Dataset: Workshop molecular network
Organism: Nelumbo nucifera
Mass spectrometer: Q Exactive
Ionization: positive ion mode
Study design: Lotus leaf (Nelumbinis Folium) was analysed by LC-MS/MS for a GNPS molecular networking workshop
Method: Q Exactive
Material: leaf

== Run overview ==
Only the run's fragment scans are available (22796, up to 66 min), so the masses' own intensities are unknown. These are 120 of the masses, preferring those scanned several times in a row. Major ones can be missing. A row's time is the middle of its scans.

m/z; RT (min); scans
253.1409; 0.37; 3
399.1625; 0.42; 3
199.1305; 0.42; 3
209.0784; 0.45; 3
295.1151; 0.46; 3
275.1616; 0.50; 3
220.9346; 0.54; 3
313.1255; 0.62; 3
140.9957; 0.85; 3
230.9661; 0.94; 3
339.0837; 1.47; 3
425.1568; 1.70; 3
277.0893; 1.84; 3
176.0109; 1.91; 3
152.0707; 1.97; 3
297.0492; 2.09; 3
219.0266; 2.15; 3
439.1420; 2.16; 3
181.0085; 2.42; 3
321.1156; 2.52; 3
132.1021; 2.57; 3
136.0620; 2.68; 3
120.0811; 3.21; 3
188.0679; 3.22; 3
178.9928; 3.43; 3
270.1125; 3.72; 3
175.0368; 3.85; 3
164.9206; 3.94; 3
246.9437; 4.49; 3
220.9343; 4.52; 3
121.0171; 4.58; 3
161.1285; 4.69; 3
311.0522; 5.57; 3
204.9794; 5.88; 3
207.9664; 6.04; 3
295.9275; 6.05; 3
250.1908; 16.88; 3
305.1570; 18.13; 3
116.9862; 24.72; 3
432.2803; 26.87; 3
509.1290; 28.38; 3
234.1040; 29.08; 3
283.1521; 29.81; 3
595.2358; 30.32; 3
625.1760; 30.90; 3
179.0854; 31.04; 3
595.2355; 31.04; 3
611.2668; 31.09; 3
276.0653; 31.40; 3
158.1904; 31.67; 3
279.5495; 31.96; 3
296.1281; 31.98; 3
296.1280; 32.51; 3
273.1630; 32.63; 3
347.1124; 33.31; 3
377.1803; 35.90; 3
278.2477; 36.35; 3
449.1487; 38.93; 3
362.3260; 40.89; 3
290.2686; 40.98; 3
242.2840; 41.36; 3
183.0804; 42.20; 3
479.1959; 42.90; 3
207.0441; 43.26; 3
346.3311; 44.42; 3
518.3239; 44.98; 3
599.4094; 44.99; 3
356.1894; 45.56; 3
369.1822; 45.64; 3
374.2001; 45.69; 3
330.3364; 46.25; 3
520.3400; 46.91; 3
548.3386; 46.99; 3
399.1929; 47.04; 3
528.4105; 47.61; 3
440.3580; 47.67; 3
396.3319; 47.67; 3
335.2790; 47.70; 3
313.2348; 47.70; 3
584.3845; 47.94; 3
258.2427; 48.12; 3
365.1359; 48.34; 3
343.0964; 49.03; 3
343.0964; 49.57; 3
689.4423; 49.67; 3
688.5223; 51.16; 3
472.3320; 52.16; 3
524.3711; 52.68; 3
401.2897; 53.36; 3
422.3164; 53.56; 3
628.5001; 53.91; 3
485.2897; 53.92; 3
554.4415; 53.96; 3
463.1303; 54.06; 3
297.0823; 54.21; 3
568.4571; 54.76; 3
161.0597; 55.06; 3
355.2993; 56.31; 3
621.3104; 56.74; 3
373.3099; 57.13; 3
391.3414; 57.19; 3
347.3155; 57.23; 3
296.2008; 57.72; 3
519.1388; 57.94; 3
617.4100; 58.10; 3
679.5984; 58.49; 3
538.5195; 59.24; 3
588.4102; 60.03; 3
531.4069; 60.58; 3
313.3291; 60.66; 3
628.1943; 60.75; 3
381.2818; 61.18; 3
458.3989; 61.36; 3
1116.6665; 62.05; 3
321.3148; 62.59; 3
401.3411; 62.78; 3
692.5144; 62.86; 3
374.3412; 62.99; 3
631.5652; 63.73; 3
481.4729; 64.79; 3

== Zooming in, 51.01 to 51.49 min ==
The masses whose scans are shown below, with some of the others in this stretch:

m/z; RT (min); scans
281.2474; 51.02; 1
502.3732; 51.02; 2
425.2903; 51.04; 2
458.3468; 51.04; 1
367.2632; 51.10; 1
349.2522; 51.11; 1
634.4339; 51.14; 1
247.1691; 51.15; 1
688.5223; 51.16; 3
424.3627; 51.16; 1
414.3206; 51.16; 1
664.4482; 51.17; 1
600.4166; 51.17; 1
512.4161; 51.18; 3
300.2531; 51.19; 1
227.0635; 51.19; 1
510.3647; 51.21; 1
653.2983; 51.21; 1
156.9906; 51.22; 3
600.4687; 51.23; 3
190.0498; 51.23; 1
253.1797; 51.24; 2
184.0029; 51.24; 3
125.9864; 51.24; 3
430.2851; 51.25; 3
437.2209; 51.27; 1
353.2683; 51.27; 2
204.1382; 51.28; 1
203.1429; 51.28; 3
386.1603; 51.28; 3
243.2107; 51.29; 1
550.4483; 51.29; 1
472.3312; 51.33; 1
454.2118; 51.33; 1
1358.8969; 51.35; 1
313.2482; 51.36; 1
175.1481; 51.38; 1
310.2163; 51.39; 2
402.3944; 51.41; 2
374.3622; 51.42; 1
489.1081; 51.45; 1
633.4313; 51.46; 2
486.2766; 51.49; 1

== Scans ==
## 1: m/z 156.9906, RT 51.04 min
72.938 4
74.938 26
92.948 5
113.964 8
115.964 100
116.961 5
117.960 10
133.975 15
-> Likely inorganic or metal-containing ion. Estimated probability 0.80.

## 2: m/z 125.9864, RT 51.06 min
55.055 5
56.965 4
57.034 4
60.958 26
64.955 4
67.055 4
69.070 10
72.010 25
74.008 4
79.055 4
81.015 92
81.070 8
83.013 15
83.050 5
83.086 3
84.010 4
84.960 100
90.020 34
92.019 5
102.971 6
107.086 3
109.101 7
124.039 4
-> No formula scored well. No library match.

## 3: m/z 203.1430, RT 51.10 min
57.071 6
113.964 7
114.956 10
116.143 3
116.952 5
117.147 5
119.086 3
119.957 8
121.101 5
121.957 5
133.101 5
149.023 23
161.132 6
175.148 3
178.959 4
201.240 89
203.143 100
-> The ion is C14H19O+. Possibly formed in the source. Much of the strong signal is not assigned to this ion.

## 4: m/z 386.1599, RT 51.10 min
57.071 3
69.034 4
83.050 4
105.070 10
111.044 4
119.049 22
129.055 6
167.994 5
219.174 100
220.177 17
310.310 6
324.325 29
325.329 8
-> The ion is C22H28NOS2+. Estimated probability 0.94. Class: Benzothiazoles.
Peak formulas, by exact mass:
- 219.174 C15H23O+
- 167.994 C7H6NS2+
- 119.049 C8H7O+
- 105.070 C8H9+
- 83.050 C5H7O+

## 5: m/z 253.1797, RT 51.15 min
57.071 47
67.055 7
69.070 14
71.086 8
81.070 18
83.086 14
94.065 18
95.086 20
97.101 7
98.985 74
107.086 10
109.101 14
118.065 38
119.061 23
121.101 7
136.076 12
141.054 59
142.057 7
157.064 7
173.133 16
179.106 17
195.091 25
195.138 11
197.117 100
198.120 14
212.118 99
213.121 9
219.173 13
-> C15H25O3+; most likely C15H24O3 as [M+H]+. No structure assigned. Estimated probability 0.76.
Peak formulas, by exact mass:
- 197.117 C11H17O3+ (C4H8 lost)
- 195.138 C12H19O2+ (C3H6O lost)
- 179.106 C11H15O2+ (C4H10O lost)
- 173.133 C13H17+
- 141.054 C7H9O3+
- 121.101 C9H13+
- 109.101 C8H13+
- 107.086 C8H11+
- 97.101 C7H13+
- 95.086 C7H11+
- 83.086 C6H11+
- 81.070 C6H9+
- 71.086 C5H11+
- 69.070 C5H9+
- 67.055 C5H7+
- 57.071 C4H9+

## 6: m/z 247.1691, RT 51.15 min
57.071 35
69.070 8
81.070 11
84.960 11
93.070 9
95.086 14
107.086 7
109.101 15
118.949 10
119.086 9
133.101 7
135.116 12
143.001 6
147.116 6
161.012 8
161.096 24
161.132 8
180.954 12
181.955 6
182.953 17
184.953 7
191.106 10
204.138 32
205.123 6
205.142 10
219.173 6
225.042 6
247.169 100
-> The ion is C16H23O2+. Estimated probability 0.98.
Peak formulas, by exact mass:
- 247.169 C16H23O2+ (precursor)
- 205.123 C13H17O2+ (C3H6 lost)
- 191.106 C12H15O2+ (C4H8 lost)
- 161.132 C12H17+ (C4H6O2 lost)
- 161.096 C11H13O+ (C5H10O lost)
- 147.116 C11H15+
- 135.116 C10H15+
- 133.101 C10H13+
- 119.086 C9H11+
- 109.101 C8H13+
- 107.086 C8H11+
- 95.086 C7H11+
- 93.070 C7H9+
- 81.070 C6H9+
- 69.070 C5H9+
- 57.071 C4H9+

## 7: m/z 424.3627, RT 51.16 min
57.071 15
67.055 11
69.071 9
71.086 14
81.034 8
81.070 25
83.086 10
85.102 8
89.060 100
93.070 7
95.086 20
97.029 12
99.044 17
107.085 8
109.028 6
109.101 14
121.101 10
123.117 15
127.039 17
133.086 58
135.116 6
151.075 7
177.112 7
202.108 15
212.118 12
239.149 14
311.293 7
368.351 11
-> [M+NH4]+ of C22H46O6; probably Laureth-5, CCCCCCCCCCCCOCCOCCOCCOCCOCCO or a near isomer. Estimated probability 0.72. Class: Organooxygen compounds.
Peak formulas, by exact mass:
- 239.149 C10H23O6+
- 151.075 C9H11O2+
- 135.116 C10H15+
- 127.039 C6H7O3+
- 123.117 C9H15+
- 121.101 C9H13+
- 109.101 C8H13+
- 109.028 C6H5O2+
- 107.085 C8H11+
- 99.044 C5H7O2+
- 97.029 C5H5O2+
- 95.086 C7H11+
- 93.070 C7H9+
- 85.102 C6H13+
- 83.086 C6H11+
- 81.070 C6H9+
- 81.034 C5H5O+
- 71.086 C5H11+
- 69.071 C5H9+
- 67.055 C5H7+
- 57.071 C4H9+
Candidates for C22H46O6 [M+NH4]+, with the chance of each:
- Laureth-5, CCCCCCCCCCCCOCCOCCOCCOCCOCCO, p=9%
- CCCCCCCCCCC(C)OCCOCCOCCOCCOCCO, p=8%
- CCCCCCCCCC(CC)OCCOCCOCCOCCOCCO, p=5%
- other, p=78%

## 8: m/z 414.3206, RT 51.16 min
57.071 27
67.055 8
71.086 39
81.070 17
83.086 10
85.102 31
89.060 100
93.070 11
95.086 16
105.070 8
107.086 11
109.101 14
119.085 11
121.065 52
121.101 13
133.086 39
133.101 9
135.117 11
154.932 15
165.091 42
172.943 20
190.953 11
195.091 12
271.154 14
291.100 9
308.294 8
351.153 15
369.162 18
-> Best ion formula, uncertain: C23H44NO5+. Estimated probability 0.85.
Peak formulas, by exact mass:
- 271.154 C14H23O5+
- 165.091 C10H13O2+
- 135.117 C10H15+
- 133.101 C10H13+
- 121.101 C9H13+
- 121.065 C8H9O+
- 119.085 C9H11+
- 109.101 C8H13+
- 107.086 C8H11+
- 105.070 C8H9+
- 95.086 C7H11+
- 93.070 C7H9+
- 85.102 C6H13+
- 83.086 C6H11+
- 81.070 C6H9+
- 71.086 C5H11+
- 67.055 C5H7+
- 57.071 C4H9+

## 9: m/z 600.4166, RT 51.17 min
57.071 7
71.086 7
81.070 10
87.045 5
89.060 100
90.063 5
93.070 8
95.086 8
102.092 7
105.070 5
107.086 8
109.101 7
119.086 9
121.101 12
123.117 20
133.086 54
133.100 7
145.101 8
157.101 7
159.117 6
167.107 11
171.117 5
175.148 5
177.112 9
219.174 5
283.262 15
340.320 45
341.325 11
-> Small ions: 159.117 C12H15+, 157.101 C12H13+, 145.101 C11H13+, 133.086 C6H13O3+, 123.117 C9H15+, 121.101 C9H13+, 119.086 C9H11+, 109.101 C8H13+, 107.086 C8H11+, 102.092 C5H12NO+, 95.086 C7H11+, 93.070 C7H9+, 89.060 C4H9O2+, 87.045 C4H7O2+, 81.070 C6H9+, 71.086 C5H11+. Often a marker: 133.086 (polyethylene glycol unit), 89.060 (polyethylene glycol unit); isomers are possible. No formula scored well. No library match.

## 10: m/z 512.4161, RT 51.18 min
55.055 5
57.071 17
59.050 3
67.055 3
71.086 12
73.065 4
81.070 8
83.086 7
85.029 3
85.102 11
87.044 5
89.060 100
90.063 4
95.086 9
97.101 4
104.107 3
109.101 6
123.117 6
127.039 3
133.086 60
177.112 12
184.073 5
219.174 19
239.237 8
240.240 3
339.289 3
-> Best ion formula, uncertain: C26H58NO8+. Estimated probability 0.68.
Peak formulas, by exact mass:
- 239.237 C16H31O+
- 219.174 C15H23O+
- 177.112 C8H17O4+
- 133.086 C6H13O3+
- 123.117 C9H15+
- 109.101 C8H13+
- 97.101 C7H13+
- 95.086 C7H11+
- 89.060 C4H9O2+
- 87.044 C4H7O2+
- 85.102 C6H13+
- 83.086 C6H11+
- 81.070 C6H9+
- 73.065 C4H9O+
- 71.086 C5H11+
- 57.071 C4H9+
- 55.055 C4H7+
Candidates for C26H54O8 [M+NH4]+, with the chance of each:
- Dodecylheptaglycol, CCCCCCCCCCCCOCCOCCOCCOCCOCCOCCOCCO, p=35%
- other, p=65%

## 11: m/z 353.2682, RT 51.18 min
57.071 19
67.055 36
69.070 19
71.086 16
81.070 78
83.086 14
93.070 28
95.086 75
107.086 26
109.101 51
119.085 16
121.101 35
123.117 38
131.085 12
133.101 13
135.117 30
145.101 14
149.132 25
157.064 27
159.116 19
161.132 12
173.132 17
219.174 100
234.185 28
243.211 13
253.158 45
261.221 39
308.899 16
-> A weak lead: MG 18:3, C21H36O4, [M+H]+. Estimated probability 0.60.
Peak formulas, by exact mass:
- 261.221 C18H29O+ (C3H8O3 lost)
- 243.211 C18H27+
- 219.174 C15H23O+
- 173.132 C13H17+
- 161.132 C12H17+
- 159.116 C12H15+
- 157.064 C11H9O+
- 149.132 C11H17+
- 145.101 C11H13+
- 135.117 C10H15+
- 133.101 C10H13+
- 131.085 C10H11+
- 123.117 C9H15+
- 121.101 C9H13+
- 119.085 C9H11+
- 109.101 C8H13+
- 107.086 C8H11+
- 95.086 C7H11+
- 93.070 C7H9+
- 83.086 C6H11+
- 81.070 C6H9+
- 71.086 C5H11+
- 69.070 C5H9+
- 67.055 C5H7+
- 57.071 C4H9+

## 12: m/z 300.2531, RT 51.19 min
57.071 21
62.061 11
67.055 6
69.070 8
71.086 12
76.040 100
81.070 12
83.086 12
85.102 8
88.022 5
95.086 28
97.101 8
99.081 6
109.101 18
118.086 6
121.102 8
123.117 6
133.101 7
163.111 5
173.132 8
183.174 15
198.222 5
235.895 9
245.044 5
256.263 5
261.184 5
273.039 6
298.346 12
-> C17H34NO3+; most likely C17H33NO3 as [M+H]+. No structure assigned. Estimated probability 0.93. Class: Carboxylic acids and derivatives.
Peak formulas, by exact mass:
- 198.222 C13H28N+
- 183.174 C12H23O+
- 163.111 C11H15O+
- 133.101 C10H13+
- 123.117 C9H15+
- 121.102 C9H13+
- 118.086 C5H12NO2+
- 109.101 C8H13+
- 99.081 C6H11O+
- 97.101 C7H13+
- 95.086 C7H11+
- 85.102 C6H13+
- 83.086 C6H11+
- 81.070 C6H9+
- 76.040 C2H6NO2+
- 71.086 C5H11+
- 69.070 C5H9+
- 67.055 C5H7+
- 62.061 C2H8NO+
- 57.071 C4H9+

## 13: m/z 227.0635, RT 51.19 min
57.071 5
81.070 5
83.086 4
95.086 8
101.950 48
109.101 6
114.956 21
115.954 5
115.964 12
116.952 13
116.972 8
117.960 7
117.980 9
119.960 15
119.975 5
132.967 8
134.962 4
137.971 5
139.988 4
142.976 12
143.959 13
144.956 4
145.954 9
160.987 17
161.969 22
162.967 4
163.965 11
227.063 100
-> No formula scored well. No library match.

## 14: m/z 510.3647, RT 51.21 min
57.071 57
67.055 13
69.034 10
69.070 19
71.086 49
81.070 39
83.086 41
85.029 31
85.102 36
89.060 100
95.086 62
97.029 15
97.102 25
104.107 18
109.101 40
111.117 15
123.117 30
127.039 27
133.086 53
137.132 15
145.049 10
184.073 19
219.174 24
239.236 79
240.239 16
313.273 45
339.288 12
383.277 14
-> Tentatively CCCCCCCCCCCCCCCC(=O)OCC1OC(OCC(O)CO)C(O)C(O)C1O or a related isomer (C25H48O9, [M+NH4]+). Estimated probability 0.50.
Peak formulas, by exact mass:
- 313.273 C19H37O3+
- 239.236 C16H31O+
- 219.174 C15H23O+
- 145.049 C6H9O4+
- 137.132 C10H17+
- 133.086 C6H13O3+
- 127.039 C6H7O3+
- 123.117 C9H15+
- 111.117 C8H15+
- 109.101 C8H13+
- 97.102 C7H13+
- 97.029 C5H5O2+
- 95.086 C7H11+
- 89.060 C4H9O2+
- 85.102 C6H13+
- 85.029 C4H5O2+
- 83.086 C6H11+
- 81.070 C6H9+
- 71.086 C5H11+
- 69.070 C5H9+
- 69.034 C4H5O+
- 67.055 C5H7+
- 57.071 C4H9+
Candidates for C25H48O9 [M+NH4]+, with the chance of each:
- CCCCCCCCCCCCCCCC(=O)OCC1OC(OCC(O)CO)C(O)C(O)C1O, p=23%
- other, p=77%

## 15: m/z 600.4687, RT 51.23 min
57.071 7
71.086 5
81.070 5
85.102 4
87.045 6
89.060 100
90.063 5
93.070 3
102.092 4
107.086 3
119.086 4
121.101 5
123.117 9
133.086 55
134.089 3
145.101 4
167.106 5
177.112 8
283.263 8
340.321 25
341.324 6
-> Tentative: Polidocanol (C30H62O10, [M+NH4]+), CCCCCCCCCCCCOCCOCCOCCOCCOCCOCCOCCOCCOCCO, or a close isomer. Branching and double-bond position are not determined by this spectrum.
Peak formulas, by exact mass:
- 177.112 C8H17O4+
- 133.086 C6H13O3+
- 89.060 C4H9O2+
- 85.102 C6H13+
- 71.086 C5H11+
- 57.071 C4H9+

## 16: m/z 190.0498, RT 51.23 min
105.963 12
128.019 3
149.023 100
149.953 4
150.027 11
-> Best ion formula, uncertain: C10H8NO3+. Estimated probability 0.53.
Peak formulas, by exact mass:
- 149.023 C8H5O3+ (C2H3N lost)

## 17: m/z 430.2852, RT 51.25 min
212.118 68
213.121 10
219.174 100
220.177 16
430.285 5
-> Best ion formula, uncertain: C28H36N3O+. Estimated probability 0.63.
Peak formulas, by exact mass:
- 430.285 C28H36N3O+ (precursor)
- 219.174 C15H23O+
- 212.118 C13H14N3+
Candidates for C28H35N3O [M+H]+, with the chance of each:
- CC(C)(C)c1cc(CNC(=Nc2ccccc2)Nc2ccccc2)cc(C(C)(C)C)c1O (in silico), p=13%
- other, p=87%

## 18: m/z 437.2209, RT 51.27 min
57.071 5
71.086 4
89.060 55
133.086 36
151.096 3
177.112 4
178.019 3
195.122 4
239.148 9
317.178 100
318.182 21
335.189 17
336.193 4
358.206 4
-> Small ions: 133.086 C6H13O3+, 89.060 C4H9O2+. Often a marker: 133.086 (polyethylene glycol unit), 89.060 (polyethylene glycol unit); isomers are possible. No formula scored well. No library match.

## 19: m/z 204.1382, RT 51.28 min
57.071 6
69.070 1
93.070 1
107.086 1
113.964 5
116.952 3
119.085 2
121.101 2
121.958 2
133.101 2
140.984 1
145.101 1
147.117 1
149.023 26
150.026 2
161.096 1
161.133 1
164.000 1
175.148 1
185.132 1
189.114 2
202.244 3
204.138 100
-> Best ion formula, uncertain: C13H18NO+.

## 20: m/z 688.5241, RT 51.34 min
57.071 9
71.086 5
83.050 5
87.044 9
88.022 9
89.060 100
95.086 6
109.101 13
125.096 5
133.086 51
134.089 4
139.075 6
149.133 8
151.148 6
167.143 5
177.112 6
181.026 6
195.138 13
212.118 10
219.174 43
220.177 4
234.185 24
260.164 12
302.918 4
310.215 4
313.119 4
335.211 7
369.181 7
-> Small ions: 167.143 C11H19O+, 149.133 C11H17+, 133.086 C6H13O3+, 109.101 C8H13+, 95.086 C7H11+, 89.060 C4H9O2+, 87.044 C4H7O2+, 83.050 C5H7O+, 71.086 C5H11+. Often a marker: 133.086 (polyethylene glycol unit), 89.060 (polyethylene glycol unit); isomers are possible. No formula scored well. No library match.

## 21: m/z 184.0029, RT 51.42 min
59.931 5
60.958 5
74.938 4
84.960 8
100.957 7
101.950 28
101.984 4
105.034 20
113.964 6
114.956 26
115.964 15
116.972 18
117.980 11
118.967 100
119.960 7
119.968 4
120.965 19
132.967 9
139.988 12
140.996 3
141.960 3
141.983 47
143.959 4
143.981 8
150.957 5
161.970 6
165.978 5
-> Likely inorganic or metal-containing ion. Estimated probability 0.80.

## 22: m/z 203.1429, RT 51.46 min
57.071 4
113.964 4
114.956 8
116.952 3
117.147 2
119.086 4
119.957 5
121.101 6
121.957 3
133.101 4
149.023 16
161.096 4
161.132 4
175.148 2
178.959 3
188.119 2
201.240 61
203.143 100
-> The ion is C14H19O+. Possibly formed in the source.

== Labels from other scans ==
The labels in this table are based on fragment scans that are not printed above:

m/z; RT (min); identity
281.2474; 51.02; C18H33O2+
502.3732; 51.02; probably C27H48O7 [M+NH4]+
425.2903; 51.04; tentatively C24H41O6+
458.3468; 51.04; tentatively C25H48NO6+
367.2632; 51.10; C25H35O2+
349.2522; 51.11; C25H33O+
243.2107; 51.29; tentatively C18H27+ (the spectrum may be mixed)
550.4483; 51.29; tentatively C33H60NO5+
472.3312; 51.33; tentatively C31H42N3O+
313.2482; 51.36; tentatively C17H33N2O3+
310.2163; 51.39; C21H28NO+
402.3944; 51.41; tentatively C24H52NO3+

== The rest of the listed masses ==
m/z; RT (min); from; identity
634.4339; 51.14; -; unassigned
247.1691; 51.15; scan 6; C16H23O2+
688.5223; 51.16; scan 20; unassigned
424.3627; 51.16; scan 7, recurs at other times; likely Laureth-5 or an isomer, C22H46O6 [M+NH4]+, usually a lab contaminant (perhaps background, or a peak's tail)
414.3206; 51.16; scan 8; tentatively C23H44NO5+
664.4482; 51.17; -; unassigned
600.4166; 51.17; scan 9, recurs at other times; unassigned (perhaps background, or a peak's tail)
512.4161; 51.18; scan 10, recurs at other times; tentatively C26H58NO8+ (perhaps background, or a peak's tail)
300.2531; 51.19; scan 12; probably C17H33NO3 [M+H]+
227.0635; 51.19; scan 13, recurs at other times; unassigned (perhaps background, or a peak's tail)
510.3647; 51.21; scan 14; tentatively CCCCCCCCCCCCCCCC(=O)OCC1OC(OCC(O)CO)C(O)C(O)C1O or an isomer, C25H48O9 [M+NH4]+
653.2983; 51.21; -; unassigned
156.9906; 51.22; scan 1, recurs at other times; probably an inorganic or metal-containing ion (perhaps background, or a peak's tail)
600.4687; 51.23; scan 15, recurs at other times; tentatively Polidocanol or an isomer, C30H62O10 [M+NH4]+, usually a lab contaminant (perhaps background, or a peak's tail)
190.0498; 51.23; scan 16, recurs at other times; tentatively C10H8NO3+ (perhaps background, or a peak's tail)
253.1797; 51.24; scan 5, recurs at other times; probably C15H24O3 [M+H]+ (perhaps background, or a peak's tail)
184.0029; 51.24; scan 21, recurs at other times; probably an inorganic or metal-containing ion (perhaps background, or a peak's tail)
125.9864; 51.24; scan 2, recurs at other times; unassigned (perhaps background, or a peak's tail)
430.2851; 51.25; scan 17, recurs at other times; tentatively C28H36N3O+ (perhaps background, or a peak's tail)
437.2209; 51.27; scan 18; unassigned
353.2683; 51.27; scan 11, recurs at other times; tentatively MG 18:3, C21H36O4 [M+H]+ (perhaps background, or a peak's tail)
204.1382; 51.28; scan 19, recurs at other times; tentatively C13H18NO+ (perhaps background, or a peak's tail)
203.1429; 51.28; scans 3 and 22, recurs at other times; probably C14H19O+ (the spectrum may be mixed) (perhaps background, or a peak's tail)
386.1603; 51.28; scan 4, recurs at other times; C22H28NOS2+ (perhaps background, or a peak's tail)
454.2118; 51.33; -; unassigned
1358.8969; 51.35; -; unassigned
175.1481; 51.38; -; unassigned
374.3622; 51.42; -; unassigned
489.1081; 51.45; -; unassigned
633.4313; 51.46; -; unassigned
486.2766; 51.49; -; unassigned